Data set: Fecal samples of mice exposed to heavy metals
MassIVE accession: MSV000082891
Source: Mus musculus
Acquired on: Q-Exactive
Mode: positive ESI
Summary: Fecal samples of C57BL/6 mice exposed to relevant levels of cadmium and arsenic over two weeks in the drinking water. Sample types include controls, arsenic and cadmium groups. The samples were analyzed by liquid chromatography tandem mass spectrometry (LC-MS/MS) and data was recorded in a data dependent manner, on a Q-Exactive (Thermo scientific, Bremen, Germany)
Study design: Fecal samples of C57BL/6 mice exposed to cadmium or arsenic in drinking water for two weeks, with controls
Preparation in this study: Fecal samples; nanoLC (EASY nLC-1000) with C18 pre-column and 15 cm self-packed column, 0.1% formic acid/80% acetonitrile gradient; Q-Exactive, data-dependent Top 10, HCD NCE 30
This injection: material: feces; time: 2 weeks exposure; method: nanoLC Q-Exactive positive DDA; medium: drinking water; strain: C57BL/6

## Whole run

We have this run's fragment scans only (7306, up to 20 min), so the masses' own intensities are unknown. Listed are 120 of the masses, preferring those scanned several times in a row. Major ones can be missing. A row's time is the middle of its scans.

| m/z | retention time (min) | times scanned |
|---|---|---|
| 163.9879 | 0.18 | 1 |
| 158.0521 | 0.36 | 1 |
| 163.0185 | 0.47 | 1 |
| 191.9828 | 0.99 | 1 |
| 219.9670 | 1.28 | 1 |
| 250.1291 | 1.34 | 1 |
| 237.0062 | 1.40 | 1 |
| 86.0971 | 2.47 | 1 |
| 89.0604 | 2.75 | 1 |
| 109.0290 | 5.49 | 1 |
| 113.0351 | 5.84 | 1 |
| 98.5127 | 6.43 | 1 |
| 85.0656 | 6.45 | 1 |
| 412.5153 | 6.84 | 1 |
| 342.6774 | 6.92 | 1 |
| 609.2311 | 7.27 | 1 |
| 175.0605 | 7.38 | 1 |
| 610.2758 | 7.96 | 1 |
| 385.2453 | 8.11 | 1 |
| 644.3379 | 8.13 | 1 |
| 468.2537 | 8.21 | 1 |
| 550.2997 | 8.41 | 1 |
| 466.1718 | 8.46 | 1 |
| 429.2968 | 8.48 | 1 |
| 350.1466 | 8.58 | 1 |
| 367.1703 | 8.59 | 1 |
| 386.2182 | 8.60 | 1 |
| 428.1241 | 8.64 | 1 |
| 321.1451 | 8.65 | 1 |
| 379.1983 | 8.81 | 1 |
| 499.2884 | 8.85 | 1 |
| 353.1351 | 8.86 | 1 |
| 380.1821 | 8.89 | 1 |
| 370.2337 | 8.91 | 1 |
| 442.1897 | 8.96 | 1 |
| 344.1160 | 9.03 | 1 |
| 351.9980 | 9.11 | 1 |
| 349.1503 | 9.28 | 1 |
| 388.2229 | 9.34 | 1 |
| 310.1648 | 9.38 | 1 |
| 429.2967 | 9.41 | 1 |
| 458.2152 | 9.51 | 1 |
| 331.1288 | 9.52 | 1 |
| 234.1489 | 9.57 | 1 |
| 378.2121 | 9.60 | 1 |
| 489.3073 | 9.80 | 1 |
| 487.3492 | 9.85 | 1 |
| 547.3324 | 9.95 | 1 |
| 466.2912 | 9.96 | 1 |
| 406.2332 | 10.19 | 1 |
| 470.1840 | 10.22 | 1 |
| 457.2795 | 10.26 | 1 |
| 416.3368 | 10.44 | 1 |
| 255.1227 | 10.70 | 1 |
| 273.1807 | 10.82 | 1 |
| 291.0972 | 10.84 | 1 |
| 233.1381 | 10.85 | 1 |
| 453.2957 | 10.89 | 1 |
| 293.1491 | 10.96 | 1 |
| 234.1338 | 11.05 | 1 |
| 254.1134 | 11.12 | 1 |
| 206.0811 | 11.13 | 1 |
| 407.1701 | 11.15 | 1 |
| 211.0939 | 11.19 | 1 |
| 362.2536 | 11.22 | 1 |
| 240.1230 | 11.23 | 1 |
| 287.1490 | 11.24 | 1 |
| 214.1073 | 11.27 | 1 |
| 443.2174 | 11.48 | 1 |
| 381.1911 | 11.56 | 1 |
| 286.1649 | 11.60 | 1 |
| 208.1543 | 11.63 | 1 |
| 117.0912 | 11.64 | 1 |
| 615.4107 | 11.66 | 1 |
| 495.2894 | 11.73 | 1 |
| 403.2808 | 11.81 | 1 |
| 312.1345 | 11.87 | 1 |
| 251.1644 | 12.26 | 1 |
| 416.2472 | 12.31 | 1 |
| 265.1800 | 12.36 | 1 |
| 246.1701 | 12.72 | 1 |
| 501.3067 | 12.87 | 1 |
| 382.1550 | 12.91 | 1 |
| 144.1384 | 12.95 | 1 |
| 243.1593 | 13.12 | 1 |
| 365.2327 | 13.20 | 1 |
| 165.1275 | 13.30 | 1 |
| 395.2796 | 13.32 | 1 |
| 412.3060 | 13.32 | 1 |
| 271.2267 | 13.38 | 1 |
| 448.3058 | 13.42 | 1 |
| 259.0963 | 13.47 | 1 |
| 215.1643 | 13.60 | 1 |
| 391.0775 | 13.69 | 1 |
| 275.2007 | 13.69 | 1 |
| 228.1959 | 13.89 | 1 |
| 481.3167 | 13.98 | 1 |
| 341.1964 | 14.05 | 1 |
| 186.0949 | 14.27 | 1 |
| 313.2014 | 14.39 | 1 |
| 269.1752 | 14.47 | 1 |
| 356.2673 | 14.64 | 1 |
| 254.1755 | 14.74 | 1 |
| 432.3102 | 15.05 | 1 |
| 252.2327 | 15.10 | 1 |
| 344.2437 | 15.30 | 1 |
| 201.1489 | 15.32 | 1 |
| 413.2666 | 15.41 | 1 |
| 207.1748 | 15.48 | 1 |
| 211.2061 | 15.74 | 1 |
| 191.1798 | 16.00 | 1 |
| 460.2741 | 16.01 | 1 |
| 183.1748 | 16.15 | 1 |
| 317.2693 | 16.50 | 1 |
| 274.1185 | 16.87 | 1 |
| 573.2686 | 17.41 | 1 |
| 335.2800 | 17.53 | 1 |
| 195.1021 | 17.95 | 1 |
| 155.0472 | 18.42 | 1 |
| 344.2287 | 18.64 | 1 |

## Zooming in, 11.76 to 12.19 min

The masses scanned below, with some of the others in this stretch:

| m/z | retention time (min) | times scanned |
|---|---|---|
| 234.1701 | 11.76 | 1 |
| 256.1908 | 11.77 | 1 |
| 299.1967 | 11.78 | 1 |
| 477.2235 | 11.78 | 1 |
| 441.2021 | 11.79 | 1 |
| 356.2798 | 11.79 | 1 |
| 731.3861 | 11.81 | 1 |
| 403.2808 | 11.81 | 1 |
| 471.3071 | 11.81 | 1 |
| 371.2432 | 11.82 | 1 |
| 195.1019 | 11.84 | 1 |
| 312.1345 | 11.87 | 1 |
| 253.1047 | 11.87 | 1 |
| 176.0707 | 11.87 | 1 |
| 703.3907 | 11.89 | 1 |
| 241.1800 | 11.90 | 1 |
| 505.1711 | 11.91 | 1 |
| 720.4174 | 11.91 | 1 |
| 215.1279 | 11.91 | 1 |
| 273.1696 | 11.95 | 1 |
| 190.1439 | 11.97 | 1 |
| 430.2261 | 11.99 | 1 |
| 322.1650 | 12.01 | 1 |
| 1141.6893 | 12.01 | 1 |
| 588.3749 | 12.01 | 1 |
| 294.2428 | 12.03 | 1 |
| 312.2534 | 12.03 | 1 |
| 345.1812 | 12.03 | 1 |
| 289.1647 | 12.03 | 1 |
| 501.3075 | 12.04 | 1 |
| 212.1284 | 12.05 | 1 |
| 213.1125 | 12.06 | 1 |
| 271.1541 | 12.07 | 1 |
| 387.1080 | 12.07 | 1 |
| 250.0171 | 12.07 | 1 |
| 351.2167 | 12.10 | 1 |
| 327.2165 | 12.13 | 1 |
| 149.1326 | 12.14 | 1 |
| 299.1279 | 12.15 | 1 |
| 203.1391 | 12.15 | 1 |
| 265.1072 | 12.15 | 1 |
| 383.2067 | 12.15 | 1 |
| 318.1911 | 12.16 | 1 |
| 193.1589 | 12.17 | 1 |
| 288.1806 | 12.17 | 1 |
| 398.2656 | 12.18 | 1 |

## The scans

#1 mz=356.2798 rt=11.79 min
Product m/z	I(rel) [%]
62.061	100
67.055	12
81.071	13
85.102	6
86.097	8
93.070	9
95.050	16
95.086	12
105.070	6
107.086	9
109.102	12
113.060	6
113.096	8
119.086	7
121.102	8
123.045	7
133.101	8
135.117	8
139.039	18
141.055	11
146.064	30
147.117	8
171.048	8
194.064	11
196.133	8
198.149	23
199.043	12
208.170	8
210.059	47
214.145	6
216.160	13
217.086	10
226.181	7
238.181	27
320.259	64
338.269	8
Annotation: Likely formula C20H37NO4 ([M+H]+, ion C20H38NO4+).
Peak formulas, by exact mass:
m/z 62.061 C2H8NO+
m/z 67.055 C5H7+
m/z 81.071 C6H9+
m/z 85.102 C6H13+
m/z 86.097 C5H12N+
m/z 93.070 C7H9+
m/z 95.050 C6H7O+
m/z 95.086 C7H11+
m/z 105.070 C8H9+
m/z 107.086 C8H11+
m/z 109.102 C8H13+
m/z 113.060 C6H9O2+
m/z 113.096 C7H13O+
m/z 119.086 C9H11+
m/z 121.102 C9H13+
m/z 123.045 C7H7O2+
m/z 133.101 C10H13+
m/z 135.117 C10H15+
m/z 139.039 C7H7O3+
m/z 141.055 C7H9O3+
m/z 147.117 C11H15+
m/z 196.133 C11H18NO2+
m/z 198.149 C11H20NO2+
m/z 208.170 C13H22NO+
m/z 214.145 C11H20NO3+
m/z 216.160 C11H22NO3+
m/z 226.181 C13H24NO2+
m/z 238.181 C14H24NO2+
m/z 320.259 C20H34NO2+
m/z 338.269 C20H36NO3+

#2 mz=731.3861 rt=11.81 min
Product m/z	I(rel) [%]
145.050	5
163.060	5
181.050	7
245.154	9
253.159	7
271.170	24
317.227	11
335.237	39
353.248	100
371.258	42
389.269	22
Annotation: Ion formula probably C36H59O15+. Likely class: Steroids and steroid derivatives.
Peak formulas, by exact mass:
m/z 145.050 C6H9O4+
m/z 163.060 C6H11O5+
m/z 181.050 C9H9O4+
m/z 245.154 C16H21O2+
m/z 253.159 C18H21O+
m/z 271.170 C18H23O2+
m/z 317.227 C24H29+
m/z 335.237 C24H31O+
m/z 353.248 C24H33O2+
m/z 371.258 C24H35O3+
m/z 389.269 C24H37O4+

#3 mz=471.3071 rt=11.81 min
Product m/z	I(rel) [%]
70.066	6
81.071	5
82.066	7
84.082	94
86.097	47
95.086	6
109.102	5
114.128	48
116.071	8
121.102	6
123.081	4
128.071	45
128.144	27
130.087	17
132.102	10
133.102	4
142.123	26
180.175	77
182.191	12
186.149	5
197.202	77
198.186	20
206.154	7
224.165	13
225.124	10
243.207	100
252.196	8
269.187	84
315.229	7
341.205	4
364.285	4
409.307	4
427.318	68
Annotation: Ion formula probably C24H43N2O7+. This ion alone may not settle the call.
Peak formulas, by exact mass:
m/z 70.066 C4H8N+
m/z 81.071 C6H9+
m/z 82.066 C5H8N+
m/z 84.082 C5H10N+
m/z 86.097 C5H12N+
m/z 95.086 C7H11+
m/z 109.102 C8H13+
m/z 114.128 C7H16N+
m/z 116.071 C5H10NO2+
m/z 121.102 C9H13+
m/z 123.081 C8H11O+
m/z 128.071 C6H10NO2+
m/z 128.144 C8H18N+
m/z 130.087 C6H12NO2+
m/z 132.102 C6H14NO2+
m/z 133.102 C10H13+
m/z 142.123 C8H16NO+
m/z 180.175 C12H22N+
m/z 182.191 C12H24N+
m/z 186.149 C10H20NO2+
m/z 197.202 C12H25N2+
m/z 198.186 C12H24NO+
m/z 206.154 C13H20NO+
m/z 224.165 C13H22NO2+
m/z 225.124 C11H17N2O3+
m/z 243.207 C13H27N2O2+
m/z 252.196 C15H26NO2+
m/z 269.187 C14H25N2O3+
m/z 315.229 C16H31N2O4+
m/z 364.285 C22H38NO3+
m/z 409.307 C23H41N2O4+
m/z 427.318 C23H43N2O5+

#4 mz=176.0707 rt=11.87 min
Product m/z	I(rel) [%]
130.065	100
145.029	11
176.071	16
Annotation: Likely Indole-3-acetic acid, O=C(O)Cc1c[nH]c2ccccc12 (C10H9NO2, [M+H]+).
Ranked candidates for C10H9NO2 [M+H]+:
75% Indole-3-acetic acid, O=C(O)Cc1c[nH]c2ccccc12
25% not listed
Peak formulas, by exact mass:
m/z 130.065 C9H8N+ indolylmethyl (quinolinium)
m/z 145.029 C9H5O2+
m/z 176.071 C10H10NO2+ precursor

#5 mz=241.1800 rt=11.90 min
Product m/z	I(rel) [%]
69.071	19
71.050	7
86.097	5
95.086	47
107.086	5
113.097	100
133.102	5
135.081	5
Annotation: Ion formula probably C14H25O3+.
Peak formulas, by exact mass:
m/z 69.071 C5H9+
m/z 71.050 C4H7O+
m/z 95.086 C7H11+
m/z 107.086 C8H11+
m/z 113.097 C7H13O+

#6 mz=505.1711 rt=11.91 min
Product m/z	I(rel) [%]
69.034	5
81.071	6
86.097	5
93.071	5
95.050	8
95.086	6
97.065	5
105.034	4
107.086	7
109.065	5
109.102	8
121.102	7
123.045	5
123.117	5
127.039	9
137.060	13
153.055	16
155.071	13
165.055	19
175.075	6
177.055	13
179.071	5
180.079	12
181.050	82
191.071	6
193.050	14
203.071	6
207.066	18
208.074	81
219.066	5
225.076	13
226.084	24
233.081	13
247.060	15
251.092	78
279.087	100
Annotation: Ion formula probably C25H29O11+.
Peak formulas, by exact mass:
m/z 69.034 C4H5O+
m/z 81.071 C6H9+
m/z 93.071 C7H9+
m/z 95.050 C6H7O+
m/z 95.086 C7H11+
m/z 97.065 C6H9O+
m/z 105.034 C7H5O+
m/z 107.086 C8H11+
m/z 109.065 C7H9O+
m/z 109.102 C8H13+
m/z 121.102 C9H13+
m/z 123.045 C7H7O2+
m/z 123.117 C9H15+
m/z 127.039 C6H7O3+
m/z 137.060 C8H9O2+
m/z 153.055 C8H9O3+
m/z 155.071 C8H11O3+
m/z 165.055 C9H9O3+
m/z 175.075 C11H11O2+
m/z 177.055 C10H9O3+
m/z 179.071 C10H11O3+
m/z 180.079 C10H12O3+•
m/z 181.050 C9H9O4+
m/z 191.071 C11H11O3+
m/z 193.050 C10H9O4+
m/z 203.071 C12H11O3+
m/z 207.066 C11H11O4+
m/z 208.074 C11H12O4+•
m/z 219.066 C12H11O4+
m/z 225.076 C11H13O5+
m/z 226.084 C11H14O5+•
m/z 233.081 C13H13O4+
m/z 247.060 C13H11O5+
m/z 251.092 C13H15O5+
m/z 279.087 C14H15O6+

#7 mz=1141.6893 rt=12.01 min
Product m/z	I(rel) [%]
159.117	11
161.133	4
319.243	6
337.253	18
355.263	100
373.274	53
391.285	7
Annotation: Ion formula probably C60H101O20+.
Peak formulas, by exact mass:
m/z 159.117 C12H15+
m/z 161.133 C12H17+
m/z 319.243 C24H31+
m/z 337.253 C24H33O+
m/z 355.263 C24H35O2+
m/z 373.274 C24H37O3+
m/z 391.285 C24H39O4+

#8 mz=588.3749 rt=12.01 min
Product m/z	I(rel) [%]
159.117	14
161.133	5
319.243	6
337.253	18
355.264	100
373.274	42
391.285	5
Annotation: Likely formula C30H50O10 ([M+NH4]+, ion C30H54NO10+). Much of the strong signal is not assigned to this ion.

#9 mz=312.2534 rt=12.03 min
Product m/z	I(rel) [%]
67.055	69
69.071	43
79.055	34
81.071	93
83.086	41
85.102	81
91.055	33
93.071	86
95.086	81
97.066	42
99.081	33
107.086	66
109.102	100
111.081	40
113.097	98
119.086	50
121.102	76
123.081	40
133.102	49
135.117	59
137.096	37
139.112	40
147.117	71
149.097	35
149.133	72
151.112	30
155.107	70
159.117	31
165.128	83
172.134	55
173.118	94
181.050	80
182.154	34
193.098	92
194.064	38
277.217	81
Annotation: Ion formula probably C18H34NO3+.
Peak formulas, by exact mass:
m/z 67.055 C5H7+
m/z 69.071 C5H9+
m/z 79.055 C6H7+
m/z 81.071 C6H9+
m/z 83.086 C6H11+
m/z 85.102 C6H13+
m/z 91.055 C7H7+
m/z 93.071 C7H9+
m/z 95.086 C7H11+
m/z 97.066 C6H9O+
m/z 99.081 C6H11O+
m/z 107.086 C8H11+
m/z 109.102 C8H13+
m/z 111.081 C7H11O+
m/z 113.097 C7H13O+
m/z 119.086 C9H11+
m/z 121.102 C9H13+
m/z 123.081 C8H11O+
m/z 133.102 C10H13+
m/z 135.117 C10H15+
m/z 137.096 C9H13O+
m/z 139.112 C9H15O+
m/z 147.117 C11H15+
m/z 149.097 C10H13O+
m/z 149.133 C11H17+
m/z 151.112 C10H15O+
m/z 155.107 C9H15O2+
m/z 159.117 C12H15+
m/z 165.128 C11H17O+
m/z 172.134 C9H18NO2+
m/z 173.118 C9H17O3+
m/z 182.154 C11H20NO+
m/z 277.217 C18H29O2+

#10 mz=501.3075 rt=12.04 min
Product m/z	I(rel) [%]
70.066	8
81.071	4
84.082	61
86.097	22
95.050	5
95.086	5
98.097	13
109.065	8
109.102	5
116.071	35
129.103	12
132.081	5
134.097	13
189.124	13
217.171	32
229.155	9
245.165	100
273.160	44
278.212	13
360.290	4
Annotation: Low-mass fragments fit 134.097 C9H12N+, 116.071 C5H10NO2+, 109.102 C8H13+, 109.065 C7H9O+, 98.097 C6H12N+, 95.050 C6H7O+, 86.097 C5H12N+, 84.082 C5H10N+, 70.066 C4H8N+. Formula candidates: C27H41N4O5+ 0.11. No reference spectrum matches.

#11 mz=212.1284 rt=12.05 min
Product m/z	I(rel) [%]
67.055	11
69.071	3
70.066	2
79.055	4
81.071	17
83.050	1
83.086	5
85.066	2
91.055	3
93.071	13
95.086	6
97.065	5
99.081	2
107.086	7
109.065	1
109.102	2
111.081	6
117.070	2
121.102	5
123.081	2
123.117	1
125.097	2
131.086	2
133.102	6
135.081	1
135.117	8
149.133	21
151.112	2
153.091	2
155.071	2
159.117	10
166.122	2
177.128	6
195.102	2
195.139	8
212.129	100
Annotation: Ion formula C11H18NO3+; adduct and structure open.
Peak formulas, by exact mass:
m/z 67.055 C5H7+
m/z 69.071 C5H9+
m/z 70.066 C4H8N+
m/z 79.055 C6H7+
m/z 81.071 C6H9+
m/z 83.050 C5H7O+
m/z 83.086 C6H11+
m/z 85.066 C5H9O+
m/z 91.055 C7H7+
m/z 93.071 C7H9+
m/z 95.086 C7H11+
m/z 97.065 C6H9O+
m/z 99.081 C6H11O+
m/z 107.086 C8H11+
m/z 109.065 C7H9O+
m/z 109.102 C8H13+
m/z 111.081 C7H11O+
m/z 117.070 C9H9+
m/z 121.102 C9H13+
m/z 123.081 C8H11O+
m/z 123.117 C9H15+
m/z 125.097 C8H13O+
m/z 131.086 C10H11+
m/z 133.102 C10H13+
m/z 135.081 C9H11O+
m/z 135.117 C10H15+
m/z 151.112 C10H15O+
m/z 153.091 C9H13O2+
m/z 155.071 C8H11O3+
m/z 195.102 C11H15O3+
m/z 212.129 C11H18NO3+ precursor

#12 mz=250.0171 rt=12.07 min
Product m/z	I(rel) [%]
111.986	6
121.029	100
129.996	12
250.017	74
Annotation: Formula candidates: C11H8NO4S+ 0.51. If right, neutral C11H7NO4S, [M+H]+. Assuming C11H8NO4S+: fragment formulas: 129.996 C4H4NO2S+, 121.029 C7H5O2+, 111.986 C4H2NOS+. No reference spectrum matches.

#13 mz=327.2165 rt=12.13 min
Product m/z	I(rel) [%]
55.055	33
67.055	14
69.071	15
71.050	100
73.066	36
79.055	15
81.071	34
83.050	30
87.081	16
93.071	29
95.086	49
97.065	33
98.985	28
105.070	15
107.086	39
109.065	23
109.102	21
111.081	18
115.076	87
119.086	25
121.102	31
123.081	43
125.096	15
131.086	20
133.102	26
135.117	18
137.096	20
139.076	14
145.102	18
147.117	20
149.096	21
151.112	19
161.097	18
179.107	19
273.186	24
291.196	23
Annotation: Ion formula probably C18H31O5+.
Peak formulas, by exact mass:
m/z 55.055 C4H7+
m/z 67.055 C5H7+
m/z 69.071 C5H9+
m/z 71.050 C4H7O+
m/z 73.066 C4H9O+
m/z 79.055 C6H7+
m/z 81.071 C6H9+
m/z 83.050 C5H7O+
m/z 87.081 C5H11O+
m/z 93.071 C7H9+
m/z 95.086 C7H11+
m/z 97.065 C6H9O+
m/z 105.070 C8H9+
m/z 107.086 C8H11+
m/z 109.065 C7H9O+
m/z 109.102 C8H13+
m/z 111.081 C7H11O+
m/z 115.076 C6H11O2+
m/z 119.086 C9H11+
m/z 121.102 C9H13+
m/z 123.081 C8H11O+
m/z 125.096 C8H13O+
m/z 131.086 C10H11+
m/z 133.102 C10H13+
m/z 135.117 C10H15+
m/z 137.096 C9H13O+
m/z 139.076 C8H11O2+
m/z 145.102 C11H13+
m/z 147.117 C11H15+
m/z 149.096 C10H13O+
m/z 151.112 C10H15O+
m/z 161.097 C11H13O+
m/z 179.107 C11H15O2+
m/z 273.186 C18H25O2+
m/z 291.196 C18H27O3+

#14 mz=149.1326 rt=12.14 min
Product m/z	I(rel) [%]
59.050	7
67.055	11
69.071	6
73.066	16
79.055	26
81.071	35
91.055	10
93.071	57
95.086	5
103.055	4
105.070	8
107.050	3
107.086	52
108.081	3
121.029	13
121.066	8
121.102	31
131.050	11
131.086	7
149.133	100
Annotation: Ion formula C11H17+; adduct and structure open.
Peak formulas, by exact mass:
m/z 67.055 C5H7+
m/z 69.071 C5H9+
m/z 79.055 C6H7+
m/z 81.071 C6H9+
m/z 91.055 C7H7+
m/z 93.071 C7H9+
m/z 95.086 C7H11+
m/z 105.070 C8H9+
m/z 107.086 C8H11+
m/z 121.102 C9H13+
m/z 149.133 C11H17+ precursor

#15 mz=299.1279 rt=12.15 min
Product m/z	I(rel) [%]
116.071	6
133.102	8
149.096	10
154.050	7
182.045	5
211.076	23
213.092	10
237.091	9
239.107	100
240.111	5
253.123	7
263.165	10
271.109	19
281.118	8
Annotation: Likely formula C18H18O4 ([M+H]+, ion C18H19O4+).
Peak formulas, by exact mass:
m/z 133.102 C10H13+
m/z 149.096 C10H13O+
m/z 211.076 C14H11O2+
m/z 213.092 C14H13O2+
m/z 237.091 C16H13O2+
m/z 239.107 C16H15O2+
m/z 253.123 C17H17O2+
m/z 281.118 C18H17O3+

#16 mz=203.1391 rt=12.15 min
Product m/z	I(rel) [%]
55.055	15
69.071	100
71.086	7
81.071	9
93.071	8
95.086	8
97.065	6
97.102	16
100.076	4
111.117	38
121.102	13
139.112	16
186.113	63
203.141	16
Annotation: Ion formula C9H19N2O3+; adduct and structure open.
Peak formulas, by exact mass:
m/z 55.055 C4H7+
m/z 69.071 C5H9+
m/z 71.086 C5H11+
m/z 81.071 C6H9+
m/z 93.071 C7H9+
m/z 95.086 C7H11+
m/z 97.065 C6H9O+
m/z 97.102 C7H13+
m/z 100.076 C5H10NO+
m/z 111.117 C8H15+
m/z 186.113 C9H16NO3+
m/z 203.141 C9H19N2O3+ precursor

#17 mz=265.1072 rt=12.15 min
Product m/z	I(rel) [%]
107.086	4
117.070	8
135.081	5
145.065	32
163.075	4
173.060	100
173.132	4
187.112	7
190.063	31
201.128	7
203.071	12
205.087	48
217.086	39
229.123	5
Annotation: Ion formula C14H17O5+; adduct and structure open.
Peak formulas, by exact mass:
m/z 107.086 C8H11+
m/z 117.070 C9H9+
m/z 135.081 C9H11O+
m/z 145.065 C10H9O+
m/z 163.075 C10H11O2+
m/z 173.060 C11H9O2+
m/z 187.112 C13H15O+
m/z 190.063 C11H10O3+•
m/z 203.071 C12H11O3+
m/z 205.087 C12H13O3+
m/z 217.086 C13H13O3+

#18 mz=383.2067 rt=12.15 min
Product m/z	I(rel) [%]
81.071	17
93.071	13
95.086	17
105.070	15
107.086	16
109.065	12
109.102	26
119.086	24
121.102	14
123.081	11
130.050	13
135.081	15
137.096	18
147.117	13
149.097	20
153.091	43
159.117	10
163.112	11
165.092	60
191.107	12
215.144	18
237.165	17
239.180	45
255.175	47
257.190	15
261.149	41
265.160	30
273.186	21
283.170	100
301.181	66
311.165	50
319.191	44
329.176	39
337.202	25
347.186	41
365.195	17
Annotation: Ion formula C20H31O7+; adduct and structure open.
Peak formulas, by exact mass:
m/z 81.071 C6H9+
m/z 93.071 C7H9+
m/z 95.086 C7H11+
m/z 105.070 C8H9+
m/z 107.086 C8H11+
m/z 109.065 C7H9O+
m/z 109.102 C8H13+
m/z 119.086 C9H11+
m/z 121.102 C9H13+
m/z 123.081 C8H11O+
m/z 135.081 C9H11O+
m/z 137.096 C9H13O+
m/z 147.117 C11H15+
m/z 149.097 C10H13O+
m/z 153.091 C9H13O2+
m/z 159.117 C12H15+
m/z 163.112 C11H15O+
m/z 165.092 C10H13O2+
m/z 191.107 C12H15O2+
m/z 215.144 C15H19O+
m/z 237.165 C18H21+
m/z 239.180 C18H23+
m/z 255.175 C18H23O+
m/z 257.190 C18H25O+
m/z 261.149 C16H21O3+
m/z 265.160 C19H21O+
m/z 273.186 C18H25O2+
m/z 283.170 C19H23O2+
m/z 301.181 C19H25O3+
m/z 311.165 C20H23O3+
m/z 319.191 C19H27O4+
m/z 329.176 C20H25O4+
m/z 337.202 C19H29O5+
m/z 347.186 C20H27O5+
m/z 365.195 C20H29O6+

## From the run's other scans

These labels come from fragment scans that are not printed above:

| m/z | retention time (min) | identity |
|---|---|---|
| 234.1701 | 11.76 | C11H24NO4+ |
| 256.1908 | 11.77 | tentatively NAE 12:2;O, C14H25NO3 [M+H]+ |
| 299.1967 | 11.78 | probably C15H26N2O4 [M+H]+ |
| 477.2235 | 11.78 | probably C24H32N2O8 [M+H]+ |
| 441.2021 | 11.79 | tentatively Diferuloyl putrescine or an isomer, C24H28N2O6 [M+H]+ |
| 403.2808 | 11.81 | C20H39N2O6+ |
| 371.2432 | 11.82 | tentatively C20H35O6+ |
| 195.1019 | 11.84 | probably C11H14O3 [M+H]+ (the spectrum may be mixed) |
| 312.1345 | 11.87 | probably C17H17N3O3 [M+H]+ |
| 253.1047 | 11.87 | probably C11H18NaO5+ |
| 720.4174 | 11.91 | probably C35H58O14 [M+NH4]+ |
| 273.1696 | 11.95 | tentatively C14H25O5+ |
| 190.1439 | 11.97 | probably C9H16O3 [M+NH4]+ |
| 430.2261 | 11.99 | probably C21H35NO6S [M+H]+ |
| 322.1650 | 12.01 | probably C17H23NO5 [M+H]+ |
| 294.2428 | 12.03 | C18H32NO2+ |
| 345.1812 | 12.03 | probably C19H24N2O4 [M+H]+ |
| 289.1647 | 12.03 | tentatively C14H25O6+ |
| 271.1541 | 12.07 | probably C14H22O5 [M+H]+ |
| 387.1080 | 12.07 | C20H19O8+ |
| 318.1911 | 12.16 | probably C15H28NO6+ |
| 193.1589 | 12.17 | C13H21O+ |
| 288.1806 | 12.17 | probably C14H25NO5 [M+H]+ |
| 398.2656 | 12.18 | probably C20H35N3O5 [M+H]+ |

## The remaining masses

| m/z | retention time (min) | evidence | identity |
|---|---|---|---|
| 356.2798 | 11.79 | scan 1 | probably C20H37NO4 [M+H]+ |
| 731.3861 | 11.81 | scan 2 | tentatively C36H59O15+ |
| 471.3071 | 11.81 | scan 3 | tentatively C24H43N2O7+ |
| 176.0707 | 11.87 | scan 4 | likely Indole-3-acetic acid, C10H9NO2 [M+H]+ |
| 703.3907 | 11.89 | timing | probably [M+H]+ of the molecule that gives 720.4174 (C35H58O14) |
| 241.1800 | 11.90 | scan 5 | tentatively C14H25O3+ |
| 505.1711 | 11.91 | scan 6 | tentatively C25H29O11+ |
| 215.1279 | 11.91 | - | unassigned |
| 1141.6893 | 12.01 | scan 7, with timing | probably [2M+H]+ of the molecule that gives 588.3749 (C30H50O10) |
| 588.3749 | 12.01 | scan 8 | probably C30H50O10 [M+NH4]+ (the spectrum may be mixed) |
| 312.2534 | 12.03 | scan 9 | tentatively C18H34NO3+ |
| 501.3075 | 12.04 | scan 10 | unassigned |
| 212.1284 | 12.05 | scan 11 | C11H18NO3+ |
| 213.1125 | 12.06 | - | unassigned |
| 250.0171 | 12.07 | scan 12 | unassigned |
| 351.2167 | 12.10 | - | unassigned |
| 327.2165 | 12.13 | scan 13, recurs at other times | tentatively C18H31O5+ (perhaps background, or a peak's tail) |
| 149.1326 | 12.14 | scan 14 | C11H17+ |
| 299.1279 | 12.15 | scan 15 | probably C18H18O4 [M+H]+ |
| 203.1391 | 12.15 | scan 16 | C9H19N2O3+ |
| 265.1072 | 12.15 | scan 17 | C14H17O5+ |
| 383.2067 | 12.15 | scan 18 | C20H31O7+ |

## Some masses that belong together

- At 11.91 min, 2 masses probably come from one molecule, C35H58O14: 720.4174 [M+NH4]+ and 703.3907 [M+H]+.
- At 12.01 min, 2 masses probably come from one molecule, C30H50O10: 588.3749 [M+NH4]+ and 1141.6893 [2M+H]+.